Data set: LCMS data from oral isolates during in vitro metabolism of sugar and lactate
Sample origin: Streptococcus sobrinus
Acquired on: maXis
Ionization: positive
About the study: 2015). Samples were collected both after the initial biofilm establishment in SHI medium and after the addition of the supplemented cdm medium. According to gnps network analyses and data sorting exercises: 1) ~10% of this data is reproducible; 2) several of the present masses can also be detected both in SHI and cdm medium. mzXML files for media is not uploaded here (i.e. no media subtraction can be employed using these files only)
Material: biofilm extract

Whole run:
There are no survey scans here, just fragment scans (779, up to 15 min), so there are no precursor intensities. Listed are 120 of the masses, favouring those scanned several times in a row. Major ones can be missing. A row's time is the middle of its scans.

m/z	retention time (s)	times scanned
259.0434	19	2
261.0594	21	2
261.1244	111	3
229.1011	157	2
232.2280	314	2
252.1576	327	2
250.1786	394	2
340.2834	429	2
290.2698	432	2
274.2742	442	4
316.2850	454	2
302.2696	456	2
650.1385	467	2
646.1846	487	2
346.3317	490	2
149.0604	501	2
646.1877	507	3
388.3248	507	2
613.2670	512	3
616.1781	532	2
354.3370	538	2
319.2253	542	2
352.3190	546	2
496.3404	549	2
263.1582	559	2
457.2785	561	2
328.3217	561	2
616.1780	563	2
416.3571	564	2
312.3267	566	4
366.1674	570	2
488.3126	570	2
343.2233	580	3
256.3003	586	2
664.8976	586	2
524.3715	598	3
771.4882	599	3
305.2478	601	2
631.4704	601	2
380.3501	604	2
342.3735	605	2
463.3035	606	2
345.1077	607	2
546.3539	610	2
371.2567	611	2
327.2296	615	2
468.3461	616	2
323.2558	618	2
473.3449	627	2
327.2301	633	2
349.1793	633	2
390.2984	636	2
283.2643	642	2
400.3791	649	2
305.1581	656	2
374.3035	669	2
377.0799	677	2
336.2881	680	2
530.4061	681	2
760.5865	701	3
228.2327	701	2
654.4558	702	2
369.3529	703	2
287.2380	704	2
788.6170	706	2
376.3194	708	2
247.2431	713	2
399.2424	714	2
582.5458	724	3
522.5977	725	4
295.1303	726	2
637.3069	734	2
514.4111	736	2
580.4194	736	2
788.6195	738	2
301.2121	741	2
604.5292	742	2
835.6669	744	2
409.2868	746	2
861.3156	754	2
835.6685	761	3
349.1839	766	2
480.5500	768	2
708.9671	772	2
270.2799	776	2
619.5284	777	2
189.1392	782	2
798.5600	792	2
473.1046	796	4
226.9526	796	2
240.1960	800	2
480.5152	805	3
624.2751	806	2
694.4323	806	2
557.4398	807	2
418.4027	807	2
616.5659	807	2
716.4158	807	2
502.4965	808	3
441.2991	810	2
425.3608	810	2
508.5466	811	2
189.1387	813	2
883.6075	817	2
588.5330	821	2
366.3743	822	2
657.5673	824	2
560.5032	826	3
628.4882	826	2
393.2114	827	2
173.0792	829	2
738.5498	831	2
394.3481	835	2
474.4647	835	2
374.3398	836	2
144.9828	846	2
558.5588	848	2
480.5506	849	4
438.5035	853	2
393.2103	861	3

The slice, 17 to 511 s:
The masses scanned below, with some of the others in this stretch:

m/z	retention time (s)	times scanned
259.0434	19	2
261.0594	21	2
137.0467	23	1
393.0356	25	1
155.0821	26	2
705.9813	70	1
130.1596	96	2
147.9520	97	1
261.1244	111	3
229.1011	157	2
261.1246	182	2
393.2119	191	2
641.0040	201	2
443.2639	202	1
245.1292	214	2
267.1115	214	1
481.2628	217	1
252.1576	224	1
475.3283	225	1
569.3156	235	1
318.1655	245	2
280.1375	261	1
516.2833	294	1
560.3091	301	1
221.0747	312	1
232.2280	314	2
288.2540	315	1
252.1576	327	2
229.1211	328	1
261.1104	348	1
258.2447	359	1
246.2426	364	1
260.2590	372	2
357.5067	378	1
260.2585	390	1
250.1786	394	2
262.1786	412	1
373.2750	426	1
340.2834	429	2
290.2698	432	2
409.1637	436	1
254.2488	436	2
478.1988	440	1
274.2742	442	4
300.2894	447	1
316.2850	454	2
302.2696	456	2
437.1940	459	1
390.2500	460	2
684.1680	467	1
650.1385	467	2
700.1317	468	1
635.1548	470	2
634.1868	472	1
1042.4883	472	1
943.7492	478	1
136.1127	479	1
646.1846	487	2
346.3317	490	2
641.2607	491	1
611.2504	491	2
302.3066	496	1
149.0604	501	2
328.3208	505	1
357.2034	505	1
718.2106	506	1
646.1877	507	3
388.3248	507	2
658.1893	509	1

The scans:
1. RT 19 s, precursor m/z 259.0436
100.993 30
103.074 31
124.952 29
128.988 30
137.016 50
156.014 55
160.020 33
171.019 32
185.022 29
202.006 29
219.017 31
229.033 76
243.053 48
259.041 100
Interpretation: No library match. No confident formula. Neutral losses: CH2O to 229.033.

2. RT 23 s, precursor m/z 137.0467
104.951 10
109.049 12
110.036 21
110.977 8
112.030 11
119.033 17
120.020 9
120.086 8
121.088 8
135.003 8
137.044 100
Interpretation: Ion C5H5N4O+, likely [M+H]+ of C5H4N4O; structure open.
Chance of each structure for C5H4N4O [M+H]+: 0.47 Allopurinol, Oc1ncnc2n[nH]cc12; 0.53 none of these
Peaks: m/z 109.049 C4H5N4+ (CO lost); m/z 110.036 C4H4N3O+ (HCN lost); m/z 119.033 C5H3N4+ (H2O lost); m/z 137.044 precursor

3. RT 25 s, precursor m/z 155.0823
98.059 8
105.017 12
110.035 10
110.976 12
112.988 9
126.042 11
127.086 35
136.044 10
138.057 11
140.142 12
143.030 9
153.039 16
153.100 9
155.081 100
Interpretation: Tentative composition C7H11N2O2+.

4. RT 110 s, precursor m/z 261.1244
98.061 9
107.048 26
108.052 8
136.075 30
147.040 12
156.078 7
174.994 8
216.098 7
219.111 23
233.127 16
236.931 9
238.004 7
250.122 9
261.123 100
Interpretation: Tentatively cyclo(tyrosyl-prolyl), O=C1NC(Cc2ccc(O)cc2)C(=O)N2CCCC12 or a related isomer (C14H16N2O3, [M+H]+). Class: Carboxylic acids and derivatives.
Peaks: m/z 98.061 C5H8NO+; m/z 107.048 C7H7O+; m/z 136.075 C8H10NO+; m/z 219.111 C12H15N2O2+ (C2H2O lost); m/z 233.127 C13H17N2O2+ (CO lost); m/z 261.123 precursor

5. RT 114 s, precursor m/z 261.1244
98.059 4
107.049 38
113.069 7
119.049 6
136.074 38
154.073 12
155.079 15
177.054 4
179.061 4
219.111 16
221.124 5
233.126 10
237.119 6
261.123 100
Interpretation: Tentatively cyclo(tyrosyl-prolyl), O=C1NC(Cc2ccc(O)cc2)C(=O)N2CCCC12 or a related isomer (C14H16N2O3, [M+H]+).
Peaks: m/z 98.059 C5H8NO+; m/z 107.049 C7H7O+; m/z 113.069 C5H9N2O+; m/z 119.049 C8H7O+; m/z 136.074 C8H10NO+; m/z 177.054 C10H9O3+ (C4H8N2 lost); m/z 179.061 C12H7N2+; m/z 219.111 C12H15N2O2+ (C2H2O lost); m/z 233.126 C13H17N2O2+ (CO lost); m/z 261.123 precursor

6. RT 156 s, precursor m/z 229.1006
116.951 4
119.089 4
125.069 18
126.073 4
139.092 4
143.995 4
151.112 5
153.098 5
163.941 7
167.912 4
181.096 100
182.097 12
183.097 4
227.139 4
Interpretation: Tentatively cyclo(methionylpropyl), CSCCC1NC(=O)C2CCCN2C1=O or a related isomer (C10H16N2O2S, [M+H]+). A better scan would help confirm this.
Peaks: m/z 125.069 C6H9N2O+; m/z 151.112 C10H15O+ (H2N2OS lost); m/z 181.096 C9H13N2O2+ (CH4S lost)

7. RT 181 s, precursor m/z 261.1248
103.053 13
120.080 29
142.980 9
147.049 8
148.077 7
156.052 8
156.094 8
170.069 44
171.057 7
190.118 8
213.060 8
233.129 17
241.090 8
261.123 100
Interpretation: Ion C14H17N2O3+, likely [M+H]+ of C14H16N2O3; structure open.
Chance of each structure for C14H16N2O3 [M+H]+: 0.15 cyclo(Phe-4-Hyp), O=C1C(Cc2ccccc2)N=C(O)C2CC(O)CN12; 0.85 none of these
Peaks: m/z 103.053 C8H7+; m/z 120.080 C8H10N+; m/z 148.077 C9H10NO+; m/z 233.129 C13H17N2O2+ (CO lost); m/z 261.123 precursor

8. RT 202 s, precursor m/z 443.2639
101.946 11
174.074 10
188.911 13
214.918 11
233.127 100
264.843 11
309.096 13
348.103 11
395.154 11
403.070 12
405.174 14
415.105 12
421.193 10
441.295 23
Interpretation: Ion formula C22H36N4NaO4+; adduct and structure open. A better scan would help confirm this.

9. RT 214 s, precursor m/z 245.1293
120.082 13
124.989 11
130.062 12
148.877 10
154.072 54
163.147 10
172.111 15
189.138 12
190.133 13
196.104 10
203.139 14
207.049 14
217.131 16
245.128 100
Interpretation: Tentatively cyclo(L-Phe-D-Pro), O=C1NC(Cc2ccccc2)C(=O)N2CCCC12 or a related isomer (C14H16N2O2, [M+H]+).

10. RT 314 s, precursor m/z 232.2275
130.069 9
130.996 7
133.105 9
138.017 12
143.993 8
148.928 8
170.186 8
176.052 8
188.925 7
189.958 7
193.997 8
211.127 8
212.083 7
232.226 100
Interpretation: Tentative composition C13H30NO2+. A better scan would help confirm this.

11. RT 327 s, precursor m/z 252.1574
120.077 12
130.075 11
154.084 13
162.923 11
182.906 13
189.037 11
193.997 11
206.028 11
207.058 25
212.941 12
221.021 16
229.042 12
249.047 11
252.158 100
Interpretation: Ion formula C12H23NNaO3+; adduct and structure open. Another ion of the same compound would help confirm this.

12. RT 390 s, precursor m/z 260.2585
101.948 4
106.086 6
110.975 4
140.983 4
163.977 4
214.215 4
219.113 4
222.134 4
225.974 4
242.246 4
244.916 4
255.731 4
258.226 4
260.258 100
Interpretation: Tentative composition C15H34NO2+. A better scan would help confirm this.

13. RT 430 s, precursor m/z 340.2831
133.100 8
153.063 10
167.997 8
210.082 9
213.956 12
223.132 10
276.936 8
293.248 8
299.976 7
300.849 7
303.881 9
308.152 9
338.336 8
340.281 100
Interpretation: Tentative composition C18H39NNaO3+. Another ion of the same compound would help confirm this.

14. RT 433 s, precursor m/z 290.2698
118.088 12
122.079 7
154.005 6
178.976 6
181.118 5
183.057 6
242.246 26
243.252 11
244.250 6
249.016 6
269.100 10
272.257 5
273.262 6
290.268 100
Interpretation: Tentative composition C16H36NO3+.

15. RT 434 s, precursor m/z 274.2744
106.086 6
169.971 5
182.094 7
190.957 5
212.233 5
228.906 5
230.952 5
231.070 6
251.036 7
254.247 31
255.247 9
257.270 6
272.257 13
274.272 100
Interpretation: Tentative composition C16H36NO2+.

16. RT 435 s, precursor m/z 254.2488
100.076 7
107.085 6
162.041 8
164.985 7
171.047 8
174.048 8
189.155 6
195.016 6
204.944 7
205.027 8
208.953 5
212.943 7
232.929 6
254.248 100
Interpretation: Tentative composition C16H32NO+. Possibly formed in the source.

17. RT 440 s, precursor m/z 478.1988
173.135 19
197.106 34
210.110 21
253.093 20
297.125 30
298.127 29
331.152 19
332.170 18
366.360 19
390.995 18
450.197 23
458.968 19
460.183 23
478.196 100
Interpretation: Tentative composition C26H28N3O6+. A better scan would help confirm this.
Peaks: m/z 197.106 C13H13N2+; m/z 298.127 C14H20NO6+; m/z 331.152 C19H23O5+; m/z 450.197 C25H28N3O5+ (CO lost); m/z 460.183 C26H26N3O5+ (H2O lost); m/z 478.196 precursor

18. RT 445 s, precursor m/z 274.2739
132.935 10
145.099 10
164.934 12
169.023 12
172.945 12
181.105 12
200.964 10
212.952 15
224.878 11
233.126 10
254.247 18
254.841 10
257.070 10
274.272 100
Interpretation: Tentative composition C16H36NO2+. A better scan would help confirm this.

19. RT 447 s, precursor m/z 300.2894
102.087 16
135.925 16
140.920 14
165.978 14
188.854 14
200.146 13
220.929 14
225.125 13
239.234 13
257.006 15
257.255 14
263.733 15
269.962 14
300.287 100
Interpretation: Tentative composition C18H38NO2+. A better scan would help confirm this. Some main peaks are unassigned, so the spectrum may be mixed.

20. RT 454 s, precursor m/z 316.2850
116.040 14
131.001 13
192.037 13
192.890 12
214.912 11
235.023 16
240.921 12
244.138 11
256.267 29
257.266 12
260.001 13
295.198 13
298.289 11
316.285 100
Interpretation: Tentative composition C18H38NO3+. A better scan would help confirm this. Some main peaks are unassigned, so the spectrum may be mixed.

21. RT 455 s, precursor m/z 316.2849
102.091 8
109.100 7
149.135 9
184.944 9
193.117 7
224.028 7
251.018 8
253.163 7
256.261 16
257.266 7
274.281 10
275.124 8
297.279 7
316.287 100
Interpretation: Tentative composition C18H38NO3+.

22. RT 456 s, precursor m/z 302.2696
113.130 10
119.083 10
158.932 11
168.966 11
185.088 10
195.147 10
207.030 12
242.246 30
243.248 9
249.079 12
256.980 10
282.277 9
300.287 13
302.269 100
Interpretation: Tentative composition C17H36NO3+.

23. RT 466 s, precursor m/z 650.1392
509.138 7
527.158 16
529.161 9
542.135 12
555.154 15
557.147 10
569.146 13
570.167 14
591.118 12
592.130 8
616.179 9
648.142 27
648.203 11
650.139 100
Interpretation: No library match. No confident formula. Neutral losses: HPO3 to 570.167.

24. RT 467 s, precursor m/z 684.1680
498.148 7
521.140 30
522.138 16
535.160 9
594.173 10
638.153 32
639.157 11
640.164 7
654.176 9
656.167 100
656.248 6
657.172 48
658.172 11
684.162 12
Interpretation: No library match. No confident formula. Neutral losses: CO to 656.167, CH2O2 to 638.153.

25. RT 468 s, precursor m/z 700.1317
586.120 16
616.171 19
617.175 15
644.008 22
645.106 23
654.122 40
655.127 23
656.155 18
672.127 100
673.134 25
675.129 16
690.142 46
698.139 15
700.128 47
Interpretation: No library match. No confident formula. Neutral losses: CO to 672.127, CH2O2 to 654.122.

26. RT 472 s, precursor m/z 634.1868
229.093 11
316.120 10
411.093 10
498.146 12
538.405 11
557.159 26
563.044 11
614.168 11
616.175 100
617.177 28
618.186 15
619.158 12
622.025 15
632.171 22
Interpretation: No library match. Candidate ion formulas, none certain: C22H36NO20+ 0.38. Neutral losses: H2O to 616.175.

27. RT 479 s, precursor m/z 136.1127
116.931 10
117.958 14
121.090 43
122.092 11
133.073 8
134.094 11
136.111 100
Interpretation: Ion formula C9H14N+; adduct and structure open. A better scan would help confirm this.

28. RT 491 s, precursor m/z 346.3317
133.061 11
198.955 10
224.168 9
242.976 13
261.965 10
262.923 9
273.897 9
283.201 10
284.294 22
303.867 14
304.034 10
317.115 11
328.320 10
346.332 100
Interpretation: Tentative composition C20H44NO3+. A better scan would help confirm this.

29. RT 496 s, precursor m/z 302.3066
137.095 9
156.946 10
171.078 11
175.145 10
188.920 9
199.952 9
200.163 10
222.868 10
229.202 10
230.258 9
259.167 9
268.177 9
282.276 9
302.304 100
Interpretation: Tentative composition C18H40NO2+.

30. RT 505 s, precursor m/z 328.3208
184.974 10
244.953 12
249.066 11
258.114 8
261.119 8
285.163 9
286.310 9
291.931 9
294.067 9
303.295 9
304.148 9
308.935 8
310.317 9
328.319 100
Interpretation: Tentative composition C20H42NO2+. A better scan would help confirm this.

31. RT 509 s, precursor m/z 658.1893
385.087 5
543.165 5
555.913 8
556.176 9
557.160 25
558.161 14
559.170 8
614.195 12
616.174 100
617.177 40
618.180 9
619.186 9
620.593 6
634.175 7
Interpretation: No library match. No confident formula. Neutral losses: C2H2O to 616.174, CO2 to 614.195.

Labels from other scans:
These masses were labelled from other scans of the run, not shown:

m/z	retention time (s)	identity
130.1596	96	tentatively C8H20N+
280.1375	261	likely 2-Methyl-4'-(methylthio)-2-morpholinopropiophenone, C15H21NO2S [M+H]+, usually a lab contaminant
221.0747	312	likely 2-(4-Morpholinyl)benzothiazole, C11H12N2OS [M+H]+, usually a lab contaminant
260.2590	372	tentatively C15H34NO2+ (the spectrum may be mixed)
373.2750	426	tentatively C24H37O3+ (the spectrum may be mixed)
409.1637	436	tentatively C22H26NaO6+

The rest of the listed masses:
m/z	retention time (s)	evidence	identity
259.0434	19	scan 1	no label
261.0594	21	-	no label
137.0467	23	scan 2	probably C5H4N4O [M+H]+
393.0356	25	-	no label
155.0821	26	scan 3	tentatively C7H11N2O2+
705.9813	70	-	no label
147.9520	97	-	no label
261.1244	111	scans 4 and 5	tentatively cyclo(tyrosyl-prolyl) or an isomer, C14H16N2O3 [M+H]+
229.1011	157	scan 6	tentatively cyclo(methionylpropyl) or an isomer, C10H16N2O2S [M+H]+
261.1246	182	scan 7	probably C14H16N2O3 [M+H]+
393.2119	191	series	likely an ethoxylated polymer, in a series 44.026 Da apart in neutral mass
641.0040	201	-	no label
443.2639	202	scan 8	probably C22H36N4NaO4+
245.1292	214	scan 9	tentatively cyclo(L-Phe-D-Pro) or an isomer, C14H16N2O2 [M+H]+
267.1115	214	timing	probably [M+Na]+ of the molecule that gives 245.1292 (tentatively cyclo(L-Phe-D-Pro) or an isomer)
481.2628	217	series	likely an ethoxylated polymer, in a series 44.026 Da apart in neutral mass
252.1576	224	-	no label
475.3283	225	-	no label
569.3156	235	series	likely an ethoxylated polymer, in a series 44.026 Da apart in neutral mass
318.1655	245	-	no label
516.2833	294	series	likely an ethoxylated polymer, in a series 44.026 Da apart in neutral mass
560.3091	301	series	likely an ethoxylated polymer, in a series 44.026 Da apart in neutral mass
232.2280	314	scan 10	tentatively C13H30NO2+
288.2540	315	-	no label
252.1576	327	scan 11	probably C12H23NNaO3+
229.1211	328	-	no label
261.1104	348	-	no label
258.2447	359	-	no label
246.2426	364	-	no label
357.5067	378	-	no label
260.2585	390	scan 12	tentatively C15H34NO2+
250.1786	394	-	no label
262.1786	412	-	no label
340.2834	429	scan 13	tentatively C18H39NNaO3+
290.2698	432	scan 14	tentatively C16H36NO3+
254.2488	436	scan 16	tentatively C16H32NO+
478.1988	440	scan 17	tentatively C26H28N3O6+
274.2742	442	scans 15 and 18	tentatively C16H36NO2+
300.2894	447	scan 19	tentatively C18H38NO2+ (the spectrum may be mixed)
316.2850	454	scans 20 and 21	tentatively C18H38NO3+ (the spectrum may be mixed)
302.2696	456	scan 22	tentatively C17H36NO3+
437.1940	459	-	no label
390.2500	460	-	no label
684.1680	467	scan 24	no label
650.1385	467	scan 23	no label
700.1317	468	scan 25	no label
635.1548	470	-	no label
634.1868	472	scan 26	no label
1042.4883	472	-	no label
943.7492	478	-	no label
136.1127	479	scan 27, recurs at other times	probably C9H14N+ (perhaps background, or a peak's tail)
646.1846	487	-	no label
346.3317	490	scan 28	tentatively C20H44NO3+
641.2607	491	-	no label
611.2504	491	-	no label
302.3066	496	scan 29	tentatively C18H40NO2+
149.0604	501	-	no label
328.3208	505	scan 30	tentatively C20H42NO2+
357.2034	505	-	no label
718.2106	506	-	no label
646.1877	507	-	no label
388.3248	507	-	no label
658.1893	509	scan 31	no label

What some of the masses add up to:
- At 214 s, 2 masses probably come from one molecule, tentatively cyclo(L-Phe-D-Pro) or an isomer (C14H16N2O2): 245.1292 [M+H]+ and 267.1115 [M+Na]+.